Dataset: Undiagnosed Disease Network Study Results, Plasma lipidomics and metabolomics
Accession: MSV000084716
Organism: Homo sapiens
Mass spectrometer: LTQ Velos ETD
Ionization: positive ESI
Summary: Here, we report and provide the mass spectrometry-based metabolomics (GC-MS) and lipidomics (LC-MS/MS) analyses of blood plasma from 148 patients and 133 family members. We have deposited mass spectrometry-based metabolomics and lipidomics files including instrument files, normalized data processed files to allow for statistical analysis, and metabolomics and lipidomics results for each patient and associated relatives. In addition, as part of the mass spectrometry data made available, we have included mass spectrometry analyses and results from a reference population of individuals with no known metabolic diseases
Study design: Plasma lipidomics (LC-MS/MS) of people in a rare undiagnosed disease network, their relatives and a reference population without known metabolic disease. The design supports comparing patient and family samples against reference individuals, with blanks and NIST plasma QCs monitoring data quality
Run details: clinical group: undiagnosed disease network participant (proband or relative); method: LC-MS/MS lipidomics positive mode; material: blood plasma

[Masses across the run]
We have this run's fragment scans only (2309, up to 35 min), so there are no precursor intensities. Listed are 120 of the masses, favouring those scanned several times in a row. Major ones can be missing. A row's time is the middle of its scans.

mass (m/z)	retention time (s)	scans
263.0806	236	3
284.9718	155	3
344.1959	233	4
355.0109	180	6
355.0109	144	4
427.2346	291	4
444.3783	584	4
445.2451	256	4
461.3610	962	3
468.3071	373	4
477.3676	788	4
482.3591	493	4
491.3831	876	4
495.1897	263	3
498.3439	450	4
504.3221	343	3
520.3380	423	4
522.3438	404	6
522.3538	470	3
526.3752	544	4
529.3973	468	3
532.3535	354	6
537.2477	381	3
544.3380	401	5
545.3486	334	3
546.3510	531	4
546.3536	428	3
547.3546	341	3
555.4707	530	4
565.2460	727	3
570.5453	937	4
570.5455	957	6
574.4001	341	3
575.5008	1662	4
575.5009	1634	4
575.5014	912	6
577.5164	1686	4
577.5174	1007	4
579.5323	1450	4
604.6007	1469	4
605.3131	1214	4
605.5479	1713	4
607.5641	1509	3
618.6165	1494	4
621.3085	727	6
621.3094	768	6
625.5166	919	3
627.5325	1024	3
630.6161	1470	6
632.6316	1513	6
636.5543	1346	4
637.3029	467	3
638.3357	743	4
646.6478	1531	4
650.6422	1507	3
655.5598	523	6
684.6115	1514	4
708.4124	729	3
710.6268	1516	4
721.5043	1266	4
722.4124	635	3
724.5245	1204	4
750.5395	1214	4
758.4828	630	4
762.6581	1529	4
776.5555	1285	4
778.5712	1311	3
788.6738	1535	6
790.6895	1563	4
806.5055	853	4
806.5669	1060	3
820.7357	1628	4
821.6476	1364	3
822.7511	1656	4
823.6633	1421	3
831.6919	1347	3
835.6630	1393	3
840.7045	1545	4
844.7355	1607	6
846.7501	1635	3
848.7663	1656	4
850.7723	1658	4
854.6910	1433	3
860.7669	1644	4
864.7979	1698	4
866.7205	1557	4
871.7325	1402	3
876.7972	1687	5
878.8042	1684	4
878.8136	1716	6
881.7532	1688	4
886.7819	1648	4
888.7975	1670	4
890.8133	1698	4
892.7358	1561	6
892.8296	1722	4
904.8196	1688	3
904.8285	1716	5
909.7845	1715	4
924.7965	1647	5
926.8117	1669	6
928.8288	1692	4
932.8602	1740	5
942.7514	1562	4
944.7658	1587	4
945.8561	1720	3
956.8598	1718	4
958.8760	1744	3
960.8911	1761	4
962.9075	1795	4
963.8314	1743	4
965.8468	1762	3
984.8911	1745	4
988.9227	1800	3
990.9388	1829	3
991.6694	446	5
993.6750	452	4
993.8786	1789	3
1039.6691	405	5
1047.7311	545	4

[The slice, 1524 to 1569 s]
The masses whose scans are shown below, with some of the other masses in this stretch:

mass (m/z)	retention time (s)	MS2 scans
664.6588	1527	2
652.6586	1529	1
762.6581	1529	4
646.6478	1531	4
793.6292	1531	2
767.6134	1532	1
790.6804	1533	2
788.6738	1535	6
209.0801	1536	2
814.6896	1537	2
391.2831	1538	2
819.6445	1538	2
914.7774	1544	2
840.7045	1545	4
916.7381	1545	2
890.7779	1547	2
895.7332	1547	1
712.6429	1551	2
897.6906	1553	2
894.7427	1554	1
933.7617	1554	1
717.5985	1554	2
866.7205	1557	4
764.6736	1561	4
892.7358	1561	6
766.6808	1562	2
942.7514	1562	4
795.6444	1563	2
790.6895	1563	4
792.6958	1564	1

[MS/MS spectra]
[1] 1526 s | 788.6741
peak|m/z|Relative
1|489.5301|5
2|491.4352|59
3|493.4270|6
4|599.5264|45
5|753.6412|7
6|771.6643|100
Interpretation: Tentative composition C49H90NO6+. A better scan would help confirm this.

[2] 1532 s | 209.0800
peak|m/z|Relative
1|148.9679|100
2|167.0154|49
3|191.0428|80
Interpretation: Tentative composition C11H13O4+. Some main peaks are unassigned, so the spectrum may be mixed.

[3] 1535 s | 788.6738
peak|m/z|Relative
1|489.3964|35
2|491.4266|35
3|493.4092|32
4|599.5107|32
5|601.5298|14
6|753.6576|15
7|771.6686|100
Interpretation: Tentative composition C49H90NO6+. A better scan would help confirm this.
Fragment ions:
m/z 771.6686 C49H89NO5+•

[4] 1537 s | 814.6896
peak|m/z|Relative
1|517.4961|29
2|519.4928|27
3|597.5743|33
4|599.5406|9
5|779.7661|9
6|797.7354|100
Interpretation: Composition C51H92NO6+; not identified further. A better scan would help confirm this. Some main peaks are unassigned, so the spectrum may be mixed.

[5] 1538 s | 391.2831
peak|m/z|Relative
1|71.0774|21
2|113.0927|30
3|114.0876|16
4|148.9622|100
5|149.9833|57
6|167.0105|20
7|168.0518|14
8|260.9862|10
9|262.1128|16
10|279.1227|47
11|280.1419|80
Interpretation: Composition C24H39O4+; not identified further. A better scan would help confirm this. Some main peaks are unassigned, so the spectrum may be mixed.

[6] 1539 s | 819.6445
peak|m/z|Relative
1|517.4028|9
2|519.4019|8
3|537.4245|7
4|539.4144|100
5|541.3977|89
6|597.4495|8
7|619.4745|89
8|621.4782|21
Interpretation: Composition C51H88NaO6+; not identified further. A better scan would help confirm this.

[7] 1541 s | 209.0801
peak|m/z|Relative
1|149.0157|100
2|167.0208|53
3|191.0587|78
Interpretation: Tentative composition C11H13O4+. A better scan would help confirm this. Some main peaks are unassigned, so the spectrum may be mixed.

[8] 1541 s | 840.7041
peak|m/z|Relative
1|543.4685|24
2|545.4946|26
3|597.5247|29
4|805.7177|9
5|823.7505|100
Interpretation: Composition C53H94NO6+; not identified further. A better scan would help confirm this. Some main peaks are unassigned, so the spectrum may be mixed.

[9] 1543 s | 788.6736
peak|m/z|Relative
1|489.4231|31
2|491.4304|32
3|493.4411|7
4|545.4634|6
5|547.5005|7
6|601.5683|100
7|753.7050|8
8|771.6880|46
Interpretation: Tentative composition C49H90NO6+.

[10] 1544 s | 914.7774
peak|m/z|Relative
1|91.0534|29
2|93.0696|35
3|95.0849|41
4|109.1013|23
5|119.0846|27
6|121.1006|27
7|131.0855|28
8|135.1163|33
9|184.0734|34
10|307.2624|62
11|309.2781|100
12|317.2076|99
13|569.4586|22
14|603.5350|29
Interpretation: Fragments with one fitting formula: 135.1163 C10H15+, 131.0855 C10H11+, 121.1006 C9H13+, 119.0846 C9H11+, 109.1013 C8H13+, 95.0849 C7H11+, 93.0696 C7H9+, 91.0534 C7H7+. Possible markers: 91.0534 (benzyl or tropylium).

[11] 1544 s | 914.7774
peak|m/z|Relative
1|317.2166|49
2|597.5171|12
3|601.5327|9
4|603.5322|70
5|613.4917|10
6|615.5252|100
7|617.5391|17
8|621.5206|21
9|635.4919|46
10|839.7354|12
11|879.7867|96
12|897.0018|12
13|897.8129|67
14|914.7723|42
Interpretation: Composition C57H104NO7+; not identified further. A better scan would help confirm this.

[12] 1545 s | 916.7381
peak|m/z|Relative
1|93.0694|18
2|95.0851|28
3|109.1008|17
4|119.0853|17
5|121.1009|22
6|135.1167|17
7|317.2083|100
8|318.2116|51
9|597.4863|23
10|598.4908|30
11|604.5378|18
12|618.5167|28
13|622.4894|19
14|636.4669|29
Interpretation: Tentative composition C59H98NO6+. Class: Glycerolipids.
Fragment ions:
m/z 93.0694 C7H9+
m/z 95.0851 C7H11+
m/z 109.1008 C8H13+
m/z 119.0853 C9H11+
m/z 121.1009 C9H13+
m/z 135.1167 C10H15+
m/z 597.4863 C39H65O4+

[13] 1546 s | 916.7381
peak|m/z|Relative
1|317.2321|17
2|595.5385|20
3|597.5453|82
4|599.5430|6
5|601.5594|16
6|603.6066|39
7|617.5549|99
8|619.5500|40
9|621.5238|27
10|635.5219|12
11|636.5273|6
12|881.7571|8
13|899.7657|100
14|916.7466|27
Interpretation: Tentative composition C59H98NO6+. A better scan would help confirm this.
Fragment ions:
m/z 317.2321 C17H33O5+
m/z 597.5453 C37H73O5+
m/z 601.5594 C43H71N+•
m/z 603.6066 C41H79O2+
m/z 619.5500 C39H73NO4+•
m/z 621.5238 C42H69O3+
m/z 635.5219 C39H71O6+
m/z 916.7466 C59H98NO6+ precursor

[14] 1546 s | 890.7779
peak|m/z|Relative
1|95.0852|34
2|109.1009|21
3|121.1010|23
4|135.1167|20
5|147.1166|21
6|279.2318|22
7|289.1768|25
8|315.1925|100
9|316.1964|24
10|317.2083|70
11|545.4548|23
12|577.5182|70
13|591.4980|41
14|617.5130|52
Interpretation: Tentative composition C55H104NO7+.
Fragment ions:
m/z 95.0852 C7H11+
m/z 109.1009 C8H13+
m/z 121.1010 C9H13+
m/z 135.1167 C10H15+
m/z 147.1166 C11H15+
m/z 279.2318 C18H31O2+
m/z 545.4548 C35H61O4+
m/z 577.5182 C37H69O4+
m/z 591.4980 C37H67O5+
m/z 617.5130 C39H69O5+

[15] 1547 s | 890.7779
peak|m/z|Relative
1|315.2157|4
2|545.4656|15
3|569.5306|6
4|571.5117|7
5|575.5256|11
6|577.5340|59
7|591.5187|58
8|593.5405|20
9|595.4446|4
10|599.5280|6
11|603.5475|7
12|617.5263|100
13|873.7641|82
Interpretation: Tentative composition C55H104NO7+. A better scan would help confirm this.

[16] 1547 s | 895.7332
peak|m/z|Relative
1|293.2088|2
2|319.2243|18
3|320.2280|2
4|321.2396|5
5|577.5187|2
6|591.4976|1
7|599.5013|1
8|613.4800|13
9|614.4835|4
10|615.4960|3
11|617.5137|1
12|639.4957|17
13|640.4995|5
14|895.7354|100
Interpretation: Tentative composition C55H100NaO7+.
Fragment ions:
m/z 293.2088 C16H30NaO3+
m/z 319.2243 C18H32NaO3+
m/z 321.2396 C18H34NaO3+
m/z 577.5187 C37H69O4+
m/z 591.4976 C37H67O5+
m/z 617.5137 C39H69O5+
m/z 639.4957 C39H68NaO5+
m/z 895.7354 C55H100NaO7+ precursor

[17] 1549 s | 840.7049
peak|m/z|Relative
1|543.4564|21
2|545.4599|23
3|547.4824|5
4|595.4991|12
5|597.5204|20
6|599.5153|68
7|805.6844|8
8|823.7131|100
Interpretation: Tentative composition C53H94NO6+. A better scan would help confirm this.

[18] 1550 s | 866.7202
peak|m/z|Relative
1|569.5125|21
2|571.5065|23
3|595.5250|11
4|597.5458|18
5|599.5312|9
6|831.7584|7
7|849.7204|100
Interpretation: Tentative composition C55H96NO6+.
Fragment ions:
m/z 569.5125 C35H69O5+
m/z 571.5065 C38H67O3+
m/z 597.5458 C37H73O5+
m/z 849.7204 C55H95NO5+•

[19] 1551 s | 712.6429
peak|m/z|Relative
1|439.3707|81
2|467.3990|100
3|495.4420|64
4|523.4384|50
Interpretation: Tentative composition C43H86NO6+. A better scan would help confirm this.

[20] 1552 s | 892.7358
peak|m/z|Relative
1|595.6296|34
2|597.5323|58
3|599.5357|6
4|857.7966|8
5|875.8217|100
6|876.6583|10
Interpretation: Tentative composition C57H98NO6+. A better scan would help confirm this. Some main peaks are unassigned, so the spectrum may be mixed.

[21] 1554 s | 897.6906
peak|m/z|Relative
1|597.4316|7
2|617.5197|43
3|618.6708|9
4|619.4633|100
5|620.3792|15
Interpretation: Composition C57H94NaO6+; not identified further. This ion alone may not settle the call.

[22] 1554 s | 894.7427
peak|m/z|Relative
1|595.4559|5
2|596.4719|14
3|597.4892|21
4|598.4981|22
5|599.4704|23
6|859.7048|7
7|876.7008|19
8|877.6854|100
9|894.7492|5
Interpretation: Tentative composition C57H98NO6+. What was isolated is the M+2 isotope of that ion.

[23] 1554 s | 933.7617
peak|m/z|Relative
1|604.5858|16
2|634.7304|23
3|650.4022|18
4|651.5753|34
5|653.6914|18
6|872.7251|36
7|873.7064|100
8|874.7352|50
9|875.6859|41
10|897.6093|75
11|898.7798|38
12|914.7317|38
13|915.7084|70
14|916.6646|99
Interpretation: Tentative composition C59H101N2O6+. This ion alone may not settle the call.

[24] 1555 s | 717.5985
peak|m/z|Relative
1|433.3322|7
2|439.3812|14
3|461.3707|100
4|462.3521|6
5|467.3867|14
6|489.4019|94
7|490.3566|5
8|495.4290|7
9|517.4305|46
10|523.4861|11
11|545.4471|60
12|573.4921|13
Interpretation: Composition C43H82NaO6+; not identified further. A better scan would help confirm this. Some main peaks are unassigned, so the spectrum may be mixed.

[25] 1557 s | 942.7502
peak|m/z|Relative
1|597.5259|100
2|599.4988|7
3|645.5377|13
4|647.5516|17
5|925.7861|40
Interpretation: Tentative composition C61H100NO6+. Class: Glycerolipids.
Fragment ions:
m/z 597.5259 C43H67N+•
m/z 647.5516 C48H71+

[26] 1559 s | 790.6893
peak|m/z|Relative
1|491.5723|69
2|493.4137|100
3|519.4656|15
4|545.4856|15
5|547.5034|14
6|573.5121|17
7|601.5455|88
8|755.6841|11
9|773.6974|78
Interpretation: Tentative composition C49H92NO6+.

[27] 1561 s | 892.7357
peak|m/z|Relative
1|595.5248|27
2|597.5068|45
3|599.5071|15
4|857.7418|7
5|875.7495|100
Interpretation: Tentative composition C57H98NO6+. A better scan would help confirm this. Some main peaks are unassigned, so the spectrum may be mixed.

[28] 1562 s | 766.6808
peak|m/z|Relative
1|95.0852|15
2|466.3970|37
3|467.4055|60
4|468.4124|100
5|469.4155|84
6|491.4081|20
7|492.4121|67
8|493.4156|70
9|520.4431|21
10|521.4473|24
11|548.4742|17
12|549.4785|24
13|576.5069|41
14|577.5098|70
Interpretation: Tentative composition C47H90NO6+. What was isolated is the M+2 isotope of that ion.

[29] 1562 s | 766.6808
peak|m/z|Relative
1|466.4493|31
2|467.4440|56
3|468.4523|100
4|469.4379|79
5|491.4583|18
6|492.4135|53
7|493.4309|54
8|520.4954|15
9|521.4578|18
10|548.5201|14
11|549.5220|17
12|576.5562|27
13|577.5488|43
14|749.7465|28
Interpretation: Tentative composition C47H90NO6+. What was isolated is the M+2 isotope of that ion.

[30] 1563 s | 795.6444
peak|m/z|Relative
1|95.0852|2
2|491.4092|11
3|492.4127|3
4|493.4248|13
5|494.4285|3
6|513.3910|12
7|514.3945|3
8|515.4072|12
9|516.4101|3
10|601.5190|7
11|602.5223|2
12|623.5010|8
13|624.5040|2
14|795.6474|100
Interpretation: Tentative composition C49H88NaO6+.
Fragment ions:
m/z 95.0852 C7H11+
m/z 491.4092 C31H55O4+
m/z 493.4248 C31H57O4+
m/z 601.5190 C39H69O4+
m/z 623.5010 C39H68NaO4+
m/z 795.6474 C49H88NaO6+ precursor

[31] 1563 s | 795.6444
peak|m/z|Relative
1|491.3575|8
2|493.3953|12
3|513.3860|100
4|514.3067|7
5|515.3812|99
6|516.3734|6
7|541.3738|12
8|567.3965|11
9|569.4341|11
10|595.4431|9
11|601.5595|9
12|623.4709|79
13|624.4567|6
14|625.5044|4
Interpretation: Tentative composition C49H88NaO6+. A better scan would help confirm this.

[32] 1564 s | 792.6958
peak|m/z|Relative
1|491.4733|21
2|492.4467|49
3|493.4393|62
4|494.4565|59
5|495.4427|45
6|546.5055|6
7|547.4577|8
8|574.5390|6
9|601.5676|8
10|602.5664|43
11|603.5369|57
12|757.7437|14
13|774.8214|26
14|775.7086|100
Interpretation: Tentative composition C49H92NO6+. What was isolated is the M+2 isotope of that ion.

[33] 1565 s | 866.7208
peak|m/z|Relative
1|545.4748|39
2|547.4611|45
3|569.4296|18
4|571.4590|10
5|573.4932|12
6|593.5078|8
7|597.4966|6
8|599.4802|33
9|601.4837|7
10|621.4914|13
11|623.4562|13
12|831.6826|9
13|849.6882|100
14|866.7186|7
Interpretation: Tentative composition C55H96NO6+.

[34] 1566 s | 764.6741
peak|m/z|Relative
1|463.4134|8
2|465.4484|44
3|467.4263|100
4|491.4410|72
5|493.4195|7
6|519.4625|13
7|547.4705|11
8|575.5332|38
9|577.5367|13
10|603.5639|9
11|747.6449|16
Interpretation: Tentative composition C47H90NO6+.

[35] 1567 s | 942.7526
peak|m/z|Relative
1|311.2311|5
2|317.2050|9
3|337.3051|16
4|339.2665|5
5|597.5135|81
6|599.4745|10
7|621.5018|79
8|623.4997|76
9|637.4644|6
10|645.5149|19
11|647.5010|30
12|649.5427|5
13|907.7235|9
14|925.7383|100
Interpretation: Tentative composition C61H100NO6+.

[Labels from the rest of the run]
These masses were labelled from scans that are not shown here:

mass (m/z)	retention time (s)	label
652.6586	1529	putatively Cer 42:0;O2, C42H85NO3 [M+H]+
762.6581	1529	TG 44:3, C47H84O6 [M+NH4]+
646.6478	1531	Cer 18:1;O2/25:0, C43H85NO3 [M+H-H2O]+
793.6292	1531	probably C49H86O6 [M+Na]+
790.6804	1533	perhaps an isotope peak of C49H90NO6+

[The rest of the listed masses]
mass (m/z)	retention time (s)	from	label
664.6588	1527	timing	probably [M+H]+ of the molecule that gives 646.6478 (Cer 18:1;O2/25:0)
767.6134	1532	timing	probably [M+Na]+ of the molecule that gives 762.6581 (TG 44:3)
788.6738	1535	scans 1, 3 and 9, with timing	probably [M+NH4]+ of the molecule that gives 793.6292 (C49H86O6)
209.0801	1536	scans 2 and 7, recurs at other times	tentatively C11H13O4+ (the spectrum may be mixed) (perhaps background, or a peak's tail)
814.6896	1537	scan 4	probably C51H92NO6+ (the spectrum may be mixed)
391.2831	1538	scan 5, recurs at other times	probably C24H39O4+ (the spectrum may be mixed) (perhaps background, or a peak's tail)
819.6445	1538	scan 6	probably C51H88NaO6+
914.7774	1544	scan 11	probably C57H104NO7+
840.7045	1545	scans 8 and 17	probably C53H94NO6+ (the spectrum may be mixed)
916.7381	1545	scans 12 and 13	tentatively C59H98NO6+
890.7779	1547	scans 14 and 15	tentatively C55H104NO7+
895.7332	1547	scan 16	tentatively C55H100NaO7+
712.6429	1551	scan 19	tentatively C43H86NO6+
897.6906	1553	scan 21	probably C57H94NaO6+
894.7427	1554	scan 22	perhaps an isotope peak of C57H98NO6+
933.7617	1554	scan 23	tentatively C59H101N2O6+
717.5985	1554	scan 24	probably C43H82NaO6+ (the spectrum may be mixed)
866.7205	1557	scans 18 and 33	tentatively C55H96NO6+
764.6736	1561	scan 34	tentatively C47H90NO6+
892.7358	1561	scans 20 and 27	tentatively C57H98NO6+ (the spectrum may be mixed)
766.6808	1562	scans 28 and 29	perhaps an isotope peak of C47H90NO6+
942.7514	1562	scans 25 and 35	tentatively C61H100NO6+
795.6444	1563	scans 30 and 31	tentatively C49H88NaO6+
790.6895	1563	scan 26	tentatively C49H92NO6+
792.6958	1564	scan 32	perhaps an isotope peak of C49H92NO6+

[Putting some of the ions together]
- At 1529 s, 2 masses probably come from one molecule, TG 44:3 (C47H84O6): 762.6581 [M+NH4]+ and 767.6134 [M+Na]+.
- At 1531 s, 2 masses probably come from one molecule, Cer 18:1;O2/25:0 (C43H85NO3): 646.6478 [M+H-H2O]+ and 664.6588 [M+H]+.
- At 1531 s, 2 masses probably come from one molecule, C49H86O6: 793.6292 [M+Na]+ and 788.6738 [M+NH4]+.